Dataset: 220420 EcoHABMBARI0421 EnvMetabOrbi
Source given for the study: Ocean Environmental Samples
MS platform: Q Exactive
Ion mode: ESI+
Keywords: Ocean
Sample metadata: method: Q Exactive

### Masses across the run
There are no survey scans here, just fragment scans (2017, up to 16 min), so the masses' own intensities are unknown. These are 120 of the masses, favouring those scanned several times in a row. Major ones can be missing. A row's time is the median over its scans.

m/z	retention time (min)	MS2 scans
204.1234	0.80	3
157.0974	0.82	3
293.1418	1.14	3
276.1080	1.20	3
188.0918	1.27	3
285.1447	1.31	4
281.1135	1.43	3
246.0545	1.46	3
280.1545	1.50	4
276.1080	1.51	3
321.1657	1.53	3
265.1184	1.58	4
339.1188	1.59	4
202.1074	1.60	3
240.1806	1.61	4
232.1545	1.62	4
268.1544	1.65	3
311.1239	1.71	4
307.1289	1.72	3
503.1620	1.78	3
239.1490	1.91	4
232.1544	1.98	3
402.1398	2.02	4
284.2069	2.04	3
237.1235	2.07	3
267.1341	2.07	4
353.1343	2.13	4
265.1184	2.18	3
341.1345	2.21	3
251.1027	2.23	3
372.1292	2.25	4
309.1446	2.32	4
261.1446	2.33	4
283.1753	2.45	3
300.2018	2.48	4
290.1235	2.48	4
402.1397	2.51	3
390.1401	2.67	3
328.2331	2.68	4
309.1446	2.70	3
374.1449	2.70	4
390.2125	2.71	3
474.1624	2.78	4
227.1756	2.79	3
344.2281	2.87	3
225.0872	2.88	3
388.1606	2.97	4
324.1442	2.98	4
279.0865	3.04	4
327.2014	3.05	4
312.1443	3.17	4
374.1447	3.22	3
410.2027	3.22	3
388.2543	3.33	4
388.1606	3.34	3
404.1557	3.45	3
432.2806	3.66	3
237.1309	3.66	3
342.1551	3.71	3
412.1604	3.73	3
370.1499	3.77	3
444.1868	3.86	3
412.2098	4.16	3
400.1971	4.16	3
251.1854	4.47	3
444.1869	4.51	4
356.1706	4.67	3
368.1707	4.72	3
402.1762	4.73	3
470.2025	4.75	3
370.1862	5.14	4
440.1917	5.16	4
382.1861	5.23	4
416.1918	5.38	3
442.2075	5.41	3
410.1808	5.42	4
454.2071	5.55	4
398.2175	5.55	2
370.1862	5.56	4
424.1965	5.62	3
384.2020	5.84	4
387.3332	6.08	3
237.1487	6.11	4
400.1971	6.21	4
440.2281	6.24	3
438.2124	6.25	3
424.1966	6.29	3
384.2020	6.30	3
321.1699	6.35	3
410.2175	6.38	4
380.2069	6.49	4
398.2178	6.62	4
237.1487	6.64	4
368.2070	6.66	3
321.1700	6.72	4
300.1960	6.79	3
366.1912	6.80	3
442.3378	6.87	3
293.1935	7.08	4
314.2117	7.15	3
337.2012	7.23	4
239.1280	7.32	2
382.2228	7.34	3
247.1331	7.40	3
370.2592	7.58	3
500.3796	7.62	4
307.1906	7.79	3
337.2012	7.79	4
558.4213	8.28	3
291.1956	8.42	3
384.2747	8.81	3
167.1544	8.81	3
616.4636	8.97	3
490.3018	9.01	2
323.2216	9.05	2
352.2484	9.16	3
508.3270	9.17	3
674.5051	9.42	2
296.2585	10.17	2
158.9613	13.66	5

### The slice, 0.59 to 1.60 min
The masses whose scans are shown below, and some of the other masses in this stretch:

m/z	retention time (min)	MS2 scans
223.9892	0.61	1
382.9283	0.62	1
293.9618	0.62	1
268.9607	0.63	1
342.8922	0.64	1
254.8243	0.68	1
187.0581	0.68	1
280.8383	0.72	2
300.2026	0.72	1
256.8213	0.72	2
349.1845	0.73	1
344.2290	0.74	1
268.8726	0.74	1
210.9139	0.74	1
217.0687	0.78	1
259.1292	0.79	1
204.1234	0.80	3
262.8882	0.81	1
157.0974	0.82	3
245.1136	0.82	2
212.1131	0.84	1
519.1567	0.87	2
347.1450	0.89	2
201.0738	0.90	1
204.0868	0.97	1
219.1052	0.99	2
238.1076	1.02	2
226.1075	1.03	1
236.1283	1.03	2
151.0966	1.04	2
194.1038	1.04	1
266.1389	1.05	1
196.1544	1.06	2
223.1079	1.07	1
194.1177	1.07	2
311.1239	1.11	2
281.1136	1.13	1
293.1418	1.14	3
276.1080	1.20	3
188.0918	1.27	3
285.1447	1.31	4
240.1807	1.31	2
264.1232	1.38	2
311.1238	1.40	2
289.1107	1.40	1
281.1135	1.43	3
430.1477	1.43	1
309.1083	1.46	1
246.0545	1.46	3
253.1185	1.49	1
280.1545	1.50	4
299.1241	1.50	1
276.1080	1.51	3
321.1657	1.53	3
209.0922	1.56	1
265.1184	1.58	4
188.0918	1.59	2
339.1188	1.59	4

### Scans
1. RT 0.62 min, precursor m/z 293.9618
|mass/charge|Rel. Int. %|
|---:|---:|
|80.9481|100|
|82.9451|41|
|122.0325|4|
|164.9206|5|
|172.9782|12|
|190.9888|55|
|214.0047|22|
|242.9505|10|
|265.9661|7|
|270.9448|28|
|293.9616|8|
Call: Likely inorganic or metal-containing ion. Estimated probability 0.80.

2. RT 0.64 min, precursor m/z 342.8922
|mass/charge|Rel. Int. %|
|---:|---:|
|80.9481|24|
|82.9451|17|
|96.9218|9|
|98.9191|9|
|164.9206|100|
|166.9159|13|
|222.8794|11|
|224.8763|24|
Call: Likely inorganic or metal-containing ion. Estimated probability 0.65.

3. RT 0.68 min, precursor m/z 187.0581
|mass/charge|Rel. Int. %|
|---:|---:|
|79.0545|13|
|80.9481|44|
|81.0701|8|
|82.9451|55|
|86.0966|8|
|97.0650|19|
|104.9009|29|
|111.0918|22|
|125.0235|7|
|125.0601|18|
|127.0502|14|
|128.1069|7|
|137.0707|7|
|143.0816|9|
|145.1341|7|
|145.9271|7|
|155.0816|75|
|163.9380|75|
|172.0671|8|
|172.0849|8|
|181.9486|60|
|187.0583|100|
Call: Ion formula probably C6H12NaO5+. This spectrum alone may not be enough to confirm it.

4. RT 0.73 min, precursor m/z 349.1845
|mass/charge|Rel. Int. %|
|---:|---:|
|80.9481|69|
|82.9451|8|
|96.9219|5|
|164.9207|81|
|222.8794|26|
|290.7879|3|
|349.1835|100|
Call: The ion is C14H30NaO8+. Another ion of the same compound would help confirm this. Much of the strong signal is not assigned to this ion.

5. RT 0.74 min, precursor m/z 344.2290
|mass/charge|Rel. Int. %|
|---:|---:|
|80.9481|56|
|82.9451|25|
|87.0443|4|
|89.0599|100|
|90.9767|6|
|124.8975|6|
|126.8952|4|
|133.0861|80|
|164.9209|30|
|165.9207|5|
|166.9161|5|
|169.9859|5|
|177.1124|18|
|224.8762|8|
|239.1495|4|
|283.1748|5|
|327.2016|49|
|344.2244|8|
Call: heptaethylene glycol, OCCOCCOCCOCCOCCOCCOCCO; C14H30O8, [M+NH4]+. No standard was run. Estimated probability 0.95. Class: Organooxygen compounds.
Structure candidates for C14H30O8 [M+NH4]+, most likely first: heptaethylene glycol, OCCOCCOCCOCCOCCOCCOCCO (0.95); other (0.05)
Assigned peaks: 344.2244 = precursor; 327.2016 = C14H31O8+ (loss of NH3); 283.1748 = C12H27O7+ (piece *OCCOCCOCCOCCOCCOCCO); 239.1495 = C10H23O6+ (piece *OCCOCCOCCOCCOCCO); 177.1124 = C8H17O4+ (piece *CCOCCOCCOCCO); 133.0861 = C6H13O3+ (piece *CCOCCOCCO); 89.0599 = C4H9O2+ (piece *CCOCCO); 87.0443 = C4H7O2+

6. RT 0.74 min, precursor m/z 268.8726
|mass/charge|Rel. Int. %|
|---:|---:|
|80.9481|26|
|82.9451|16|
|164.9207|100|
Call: Likely inorganic or metal-containing ion. Estimated probability 0.80.

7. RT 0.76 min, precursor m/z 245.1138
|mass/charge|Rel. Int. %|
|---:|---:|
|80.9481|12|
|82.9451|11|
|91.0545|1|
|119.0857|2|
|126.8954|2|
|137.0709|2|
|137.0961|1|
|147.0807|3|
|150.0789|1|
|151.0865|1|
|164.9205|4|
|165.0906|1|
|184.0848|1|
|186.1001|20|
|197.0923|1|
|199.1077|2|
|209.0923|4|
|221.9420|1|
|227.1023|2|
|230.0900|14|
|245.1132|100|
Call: [M+H]+ of C10H16N2O5, probably Palythine, COC1=C(NCC(=O)O)CC(O)(CO)CC1=N. Estimated probability 0.73. Class: Carboxylic acids and derivatives.
Structure candidates for C10H16N2O5 [M+H]+, most likely first: Palythine, COC1=C(NCC(=O)O)CC(O)(CO)CC1=N (0.73); other (0.27)
Assigned peaks: 245.1132 = precursor; 230.0900 = C9H14N2O5+•; 227.1023 = C10H15N2O4+ (loss of H2O); 209.0923 = C10H13N2O3+ (loss of 2 H2O); 199.1077 = C9H15N2O3+ (loss of CH2O2); 197.0923 = C9H13N2O3+ (loss of CH4O2); 151.0865 = C8H11N2O+ (loss of C2H6O4); 137.0961 = C9H13O+; 137.0709 = C7H9N2O+; 119.0857 = C9H11+; 91.0545 = C7H7+

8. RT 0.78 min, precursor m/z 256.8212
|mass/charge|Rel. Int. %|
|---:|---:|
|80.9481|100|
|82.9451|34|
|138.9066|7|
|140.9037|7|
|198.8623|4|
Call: Likely inorganic or metal-containing ion. Estimated probability 0.80.

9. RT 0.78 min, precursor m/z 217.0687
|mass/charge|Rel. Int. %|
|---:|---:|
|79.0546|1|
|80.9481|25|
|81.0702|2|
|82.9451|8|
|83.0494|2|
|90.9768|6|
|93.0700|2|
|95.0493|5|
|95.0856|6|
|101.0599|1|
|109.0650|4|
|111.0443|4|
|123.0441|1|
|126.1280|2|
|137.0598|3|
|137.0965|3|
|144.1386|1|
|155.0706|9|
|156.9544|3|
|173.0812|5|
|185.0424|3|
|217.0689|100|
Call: Likely formula C7H14O6 ([M+Na]+, ion C7H14NaO6+).

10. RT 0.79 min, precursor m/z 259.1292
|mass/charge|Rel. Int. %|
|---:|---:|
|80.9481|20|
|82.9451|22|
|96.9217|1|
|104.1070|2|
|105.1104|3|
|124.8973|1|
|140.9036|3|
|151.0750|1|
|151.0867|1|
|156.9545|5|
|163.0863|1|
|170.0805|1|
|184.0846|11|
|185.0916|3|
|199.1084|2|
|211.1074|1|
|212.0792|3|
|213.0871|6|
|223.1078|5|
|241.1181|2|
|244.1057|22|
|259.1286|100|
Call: Likely formula C11H18N2O5 ([M+H]+, ion C11H19N2O5+).

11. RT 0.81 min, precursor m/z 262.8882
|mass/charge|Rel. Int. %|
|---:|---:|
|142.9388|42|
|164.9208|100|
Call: Likely inorganic or metal-containing ion. Estimated probability 0.80.

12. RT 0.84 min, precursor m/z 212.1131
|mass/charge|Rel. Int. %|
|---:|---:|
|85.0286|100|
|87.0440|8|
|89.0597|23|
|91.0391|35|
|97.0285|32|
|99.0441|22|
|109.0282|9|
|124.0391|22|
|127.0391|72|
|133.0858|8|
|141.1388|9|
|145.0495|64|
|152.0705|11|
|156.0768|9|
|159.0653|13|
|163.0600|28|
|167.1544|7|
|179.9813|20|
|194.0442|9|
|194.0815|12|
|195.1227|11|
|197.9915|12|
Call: Comes out with scan 9, and together they fit one molecule, C7H14O6, as [M+Na]+ there and [M+NH4]+ here. The ion is then C7H18NO6+.
Assigned peaks: 163.0600 = C6H11O5+; 159.0653 = C7H11O4+ (loss of 2 H2O + NH3); 145.0495 = C6H9O4+; 133.0858 = C6H13O3+ (loss of CH5NO3); 127.0391 = C6H7O3+; 109.0282 = C6H5O2+; 99.0441 = C5H7O2+; 97.0285 = C5H5O2+; 91.0391 = C3H7O3+; 89.0597 = C4H9O2+; 87.0440 = C4H7O2+; 85.0286 = C4H5O2+

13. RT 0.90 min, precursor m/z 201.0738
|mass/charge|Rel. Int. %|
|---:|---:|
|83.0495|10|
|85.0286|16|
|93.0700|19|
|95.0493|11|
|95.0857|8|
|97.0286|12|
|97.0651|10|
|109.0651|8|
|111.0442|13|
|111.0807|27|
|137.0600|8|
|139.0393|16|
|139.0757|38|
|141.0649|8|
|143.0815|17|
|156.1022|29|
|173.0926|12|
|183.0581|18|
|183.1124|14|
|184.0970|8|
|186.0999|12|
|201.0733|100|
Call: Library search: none. Formula: undetermined. Low-mass fragments fit 143.0815 C6H11N2O2+.

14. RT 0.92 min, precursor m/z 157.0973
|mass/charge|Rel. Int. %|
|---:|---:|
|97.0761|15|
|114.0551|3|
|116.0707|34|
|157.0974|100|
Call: The ion is C7H13N2O2+. Estimated probability 0.98.
Assigned peaks: 157.0974 = precursor; 116.0707 = C5H10NO2+ (loss of C2H3N); 114.0551 = C5H8NO2+ (loss of C2H5N); 97.0761 = C5H9N2+ (loss of C2H4O2)

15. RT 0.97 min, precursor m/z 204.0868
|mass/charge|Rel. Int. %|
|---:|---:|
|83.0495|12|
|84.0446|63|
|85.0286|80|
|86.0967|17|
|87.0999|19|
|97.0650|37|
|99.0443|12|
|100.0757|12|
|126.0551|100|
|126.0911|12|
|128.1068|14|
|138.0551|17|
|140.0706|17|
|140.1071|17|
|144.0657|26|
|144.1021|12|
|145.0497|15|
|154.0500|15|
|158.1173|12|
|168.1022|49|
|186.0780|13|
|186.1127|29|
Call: The ion is C8H14NO5+. Estimated probability 1.00.
Assigned peaks: 154.0500 = C7H8NO3+; 145.0497 = C6H9O4+ (loss of C2H5NO); 144.0657 = C6H10NO3+ (loss of C2H4O2); 140.0706 = C7H10NO2+ (loss of CH2O2 + H2O); 138.0551 = C7H8NO2+; 126.0911 = C7H12NO+ (loss of CH2O4); 126.0551 = C6H8NO2+ (loss of C2H6O3); 100.0757 = C5H10NO+; 99.0443 = C5H7O2+; 97.0650 = C6H9O+; 86.0967 = C5H12N+; 85.0286 = C4H5O2+; 84.0446 = C4H6NO+; 83.0495 = C5H7O+

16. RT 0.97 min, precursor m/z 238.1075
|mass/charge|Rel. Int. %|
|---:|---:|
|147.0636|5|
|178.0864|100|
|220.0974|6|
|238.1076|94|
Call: Likely formula C12H15NO4 ([M+H]+, ion C12H16NO4+). Estimated probability 0.88.
Assigned peaks: 238.1076 = precursor; 220.0974 = C12H14NO3+ (loss of H2O); 178.0864 = C10H12NO2+ (loss of C2H4O2)

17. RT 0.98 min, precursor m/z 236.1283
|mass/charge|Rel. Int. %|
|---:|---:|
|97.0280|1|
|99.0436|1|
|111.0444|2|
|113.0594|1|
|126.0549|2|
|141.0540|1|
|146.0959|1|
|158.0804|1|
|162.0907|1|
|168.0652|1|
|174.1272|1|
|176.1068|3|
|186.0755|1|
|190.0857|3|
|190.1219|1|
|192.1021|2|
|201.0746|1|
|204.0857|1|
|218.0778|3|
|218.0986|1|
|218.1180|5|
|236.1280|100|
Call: The ion is C13H18NO3+. Estimated probability 0.99.
Structure candidates, most likely first: Virosine B, O=C1C=C2CC3C(O)CC2(O1)C1CCCCN31 as [M+H]+ (0.15); CC1=C(CCC(=O)O)C=C(CCC(=O)O)C(C)N1 as [M+H-H2O]+ (0.04); O=C1C=C2CC(O)C3CC2(O1)C1CCCCN31 as [M+H]+ (0.04); other (0.77)
Assigned peaks: 236.1280 = precursor; 218.1180 = C13H16NO2+ (loss of H2O); 192.1021 = C11H14NO2+ (loss of C2H4O); 190.1219 = C12H16NO+ (loss of CH2O2); 190.0857 = C11H12NO2+ (loss of C2H6O); 176.1068 = C11H14NO+ (loss of C2H4O2); 174.1272 = C12H16N+ (loss of CH2O3); 168.0652 = C8H10NO3+ (loss of C5H8); 162.0907 = C10H12NO+ (loss of C3H6O2); 158.0804 = C7H12NO3+ (loss of C6H6); 146.0959 = C10H12N+ (loss of C3H6O3); 141.0540 = C7H9O3+ (loss of C6H9N); 126.0549 = C6H8NO2+; 113.0594 = C6H9O2+; 111.0444 = C6H7O2+; 99.0436 = C5H7O2+; 97.0280 = C5H5O2+

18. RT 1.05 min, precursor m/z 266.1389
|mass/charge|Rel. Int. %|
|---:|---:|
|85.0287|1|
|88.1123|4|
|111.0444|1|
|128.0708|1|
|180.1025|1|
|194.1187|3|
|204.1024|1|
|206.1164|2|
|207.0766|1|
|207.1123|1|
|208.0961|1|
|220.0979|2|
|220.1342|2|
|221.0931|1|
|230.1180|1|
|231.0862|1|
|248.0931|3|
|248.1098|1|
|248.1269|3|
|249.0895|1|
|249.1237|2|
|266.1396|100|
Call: The ion is C14H20NO4+. Estimated probability 0.95.
Assigned peaks: 266.1396 = precursor; 230.1180 = C14H16NO2+ (loss of 2 H2O); 220.1342 = C13H18NO2+ (loss of CH2O2); 220.0979 = C12H14NO3+ (loss of C2H6O); 208.0961 = C11H14NO3+ (loss of C3H6O); 204.1024 = C12H14NO2+ (loss of C2H6O2); 194.1187 = C11H16NO2+ (loss of C3H4O2); 180.1025 = C10H14NO2+ (loss of C4H6O2); 128.0708 = C6H10NO2+; 111.0444 = C6H7O2+; 88.1123 = C5H14N+; 85.0287 = C4H5O2+

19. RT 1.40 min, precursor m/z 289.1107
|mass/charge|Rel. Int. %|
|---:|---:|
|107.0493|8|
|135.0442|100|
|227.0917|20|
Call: Formula C13H20O5S ([M+H]+), rings plus double bonds: 4. No structure assigned.
Assigned peaks: 227.0917 = C11H15O5+ (loss of C2H6S); 135.0442 = C8H7O2+; 107.0493 = C7H7O+

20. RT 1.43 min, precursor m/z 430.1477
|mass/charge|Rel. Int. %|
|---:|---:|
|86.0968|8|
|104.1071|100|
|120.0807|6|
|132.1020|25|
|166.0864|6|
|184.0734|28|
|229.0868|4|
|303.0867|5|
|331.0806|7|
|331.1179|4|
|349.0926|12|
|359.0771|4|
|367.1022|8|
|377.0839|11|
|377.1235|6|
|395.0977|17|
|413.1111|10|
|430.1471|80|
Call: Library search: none. Candidate ion formulas, none certain: C20H25NNaO8+, score 0.21. Low-mass fragments fit 166.0864 C9H12NO2+, 132.1020 C6H14NO2+, 120.0807 C8H10N+, 104.1071 C5H14NO+, 86.0968 C5H12N+. Often a marker: 104.1071 (choline); isomers are possible.

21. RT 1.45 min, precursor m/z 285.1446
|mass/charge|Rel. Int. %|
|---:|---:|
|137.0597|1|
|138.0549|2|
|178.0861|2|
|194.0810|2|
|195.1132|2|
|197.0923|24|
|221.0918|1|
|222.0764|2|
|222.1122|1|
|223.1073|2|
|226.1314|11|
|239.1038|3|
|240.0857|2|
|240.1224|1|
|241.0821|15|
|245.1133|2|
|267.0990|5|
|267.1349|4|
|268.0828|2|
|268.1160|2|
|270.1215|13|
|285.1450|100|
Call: The ion is C13H21N2O5+. Estimated probability 0.99. Class: Carboxylic acids and derivatives.
Assigned peaks: 285.1450 = precursor; 270.1215 = C12H18N2O5+•; 267.1349 = C13H19N2O4+ (loss of H2O); 245.1133 = C10H17N2O5+ (loss of C3H4); 241.0821 = C10H13N2O5+ (loss of C3H8); 240.1224 = C12H18NO4+ (loss of CH3NO); 239.1038 = C11H15N2O4+ (loss of C2H6O); 226.1314 = C11H18N2O3+•; 223.1073 = C11H15N2O3+ (loss of C2H6O2); 222.1122 = C12H16NO3+ (loss of CH5NO2); 222.0764 = C11H12NO4+; 221.0918 = C11H13N2O3+; 197.0923 = C9H13N2O3+ (loss of C4H8O2); 195.1132 = C10H15N2O2+ (loss of C3H6O3); 194.0810 = C10H12NO3+ (loss of C3H9NO2); 178.0861 = C10H12NO2+; 138.0549 = C7H8NO2+; 137.0597 = C8H9O2+

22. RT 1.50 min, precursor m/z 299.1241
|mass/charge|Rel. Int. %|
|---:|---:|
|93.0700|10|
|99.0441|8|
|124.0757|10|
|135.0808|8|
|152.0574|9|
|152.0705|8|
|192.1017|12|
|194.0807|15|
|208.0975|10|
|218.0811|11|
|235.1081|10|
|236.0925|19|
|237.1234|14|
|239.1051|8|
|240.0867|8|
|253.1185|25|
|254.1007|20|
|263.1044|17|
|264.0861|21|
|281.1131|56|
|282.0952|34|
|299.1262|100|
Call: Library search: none. Formula: undetermined. Neutral losses: H2O to 281.1131, H2O + NH3 to 264.0861, CH2O2 to 253.1185, CH2O2 + H2O to 235.1081. Low-mass fragments fit 152.0705 C8H10NO2+, 135.0808 C9H11O+, 124.0757 C7H10NO+, 99.0441 C5H7O2+, 93.0700 C7H9+.

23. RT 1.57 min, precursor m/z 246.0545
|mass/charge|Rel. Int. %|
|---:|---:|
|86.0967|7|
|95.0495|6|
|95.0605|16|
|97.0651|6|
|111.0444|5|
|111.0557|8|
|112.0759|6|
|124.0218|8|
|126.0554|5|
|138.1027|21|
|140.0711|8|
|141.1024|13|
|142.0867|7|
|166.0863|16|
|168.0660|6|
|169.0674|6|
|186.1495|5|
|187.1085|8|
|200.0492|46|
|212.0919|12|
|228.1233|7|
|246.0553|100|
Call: Ion formula probably C8H12N3O4S+. This scan alone may not settle the call. Estimated probability 0.88.
Assigned peaks: 246.0553 = precursor; 200.0492 = C7H10N3O2S+ (loss of CH2O2); 168.0660 = C8H10NO3+ (loss of H2N2OS); 142.0867 = C7H12NO2+; 140.0711 = C7H10NO2+; 138.1027 = C7H12N3+; 126.0554 = C6H8NO2+; 124.0218 = C6H6NS+; 112.0759 = C6H10NO+; 111.0557 = C5H7N2O+; 111.0444 = C6H7O2+; 97.0651 = C6H9O+; 95.0605 = C5H7N2+; 95.0495 = C6H7O+; 86.0967 = C5H12N+

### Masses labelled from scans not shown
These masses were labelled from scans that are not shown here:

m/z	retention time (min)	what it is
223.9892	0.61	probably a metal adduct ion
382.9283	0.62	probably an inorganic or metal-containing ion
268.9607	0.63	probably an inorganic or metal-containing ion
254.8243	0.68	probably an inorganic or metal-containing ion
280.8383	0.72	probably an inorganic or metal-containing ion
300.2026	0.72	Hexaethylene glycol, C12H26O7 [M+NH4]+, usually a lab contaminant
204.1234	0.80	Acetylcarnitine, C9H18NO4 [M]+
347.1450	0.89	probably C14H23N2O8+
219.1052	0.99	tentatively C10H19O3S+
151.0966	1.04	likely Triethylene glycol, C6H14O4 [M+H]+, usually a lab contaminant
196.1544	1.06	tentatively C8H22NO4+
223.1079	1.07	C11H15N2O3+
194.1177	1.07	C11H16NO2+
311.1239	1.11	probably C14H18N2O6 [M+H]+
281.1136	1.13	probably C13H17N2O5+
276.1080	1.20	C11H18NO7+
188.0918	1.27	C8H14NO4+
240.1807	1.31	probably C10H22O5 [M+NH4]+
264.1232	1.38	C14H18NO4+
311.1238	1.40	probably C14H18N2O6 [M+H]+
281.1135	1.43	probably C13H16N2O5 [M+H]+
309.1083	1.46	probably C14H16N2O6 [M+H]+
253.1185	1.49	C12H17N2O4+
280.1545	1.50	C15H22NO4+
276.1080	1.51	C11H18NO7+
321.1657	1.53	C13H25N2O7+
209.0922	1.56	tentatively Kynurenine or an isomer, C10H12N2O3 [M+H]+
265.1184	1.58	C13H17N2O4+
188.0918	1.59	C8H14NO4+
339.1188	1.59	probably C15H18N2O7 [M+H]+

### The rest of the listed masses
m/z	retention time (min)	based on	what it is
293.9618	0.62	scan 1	probably an inorganic or metal-containing ion
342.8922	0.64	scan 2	probably an inorganic or metal-containing ion
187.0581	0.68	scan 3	tentatively C6H12NaO5+
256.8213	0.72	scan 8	probably an inorganic or metal-containing ion
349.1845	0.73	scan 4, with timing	probably [M+Na]+ of the molecule that gives 344.2290 (heptaethylene glycol), usually a lab contaminant
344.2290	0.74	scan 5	heptaethylene glycol, C14H30O8 [M+NH4]+, usually a lab contaminant
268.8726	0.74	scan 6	probably an inorganic or metal-containing ion
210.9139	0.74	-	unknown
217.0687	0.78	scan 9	probably C7H14O6 [M+Na]+
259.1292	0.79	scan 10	probably C11H18N2O5 [M+H]+
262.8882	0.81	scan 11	probably an inorganic or metal-containing ion
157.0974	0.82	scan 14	C7H13N2O2+
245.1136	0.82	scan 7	likely Palythine, C10H16N2O5 [M+H]+
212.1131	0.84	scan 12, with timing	probably [M+NH4]+ of the molecule that gives 217.0687 (C7H14O6)
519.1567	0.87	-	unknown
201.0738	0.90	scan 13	unknown
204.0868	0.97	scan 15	C8H14NO5+
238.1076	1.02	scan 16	probably C12H15NO4 [M+H]+
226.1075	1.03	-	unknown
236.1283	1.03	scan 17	C13H18NO3+
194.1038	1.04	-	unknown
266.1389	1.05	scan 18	C14H20NO4+
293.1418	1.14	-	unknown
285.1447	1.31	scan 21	C13H21N2O5+
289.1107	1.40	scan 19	probably C13H20O5S [M+H]+
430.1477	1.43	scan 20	unknown
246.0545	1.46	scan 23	tentatively C8H12N3O4S+
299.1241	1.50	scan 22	unknown

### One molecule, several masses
- At 0.74 min, 2 masses probably come from one molecule, heptaethylene glycol (C14H30O8), usually a lab contaminant: 344.2290 [M+NH4]+ and 349.1845 [M+Na]+.
- At 0.78 min, 2 masses probably come from one molecule, C7H14O6: 217.0687 [M+Na]+ and 212.1131 [M+NH4]+.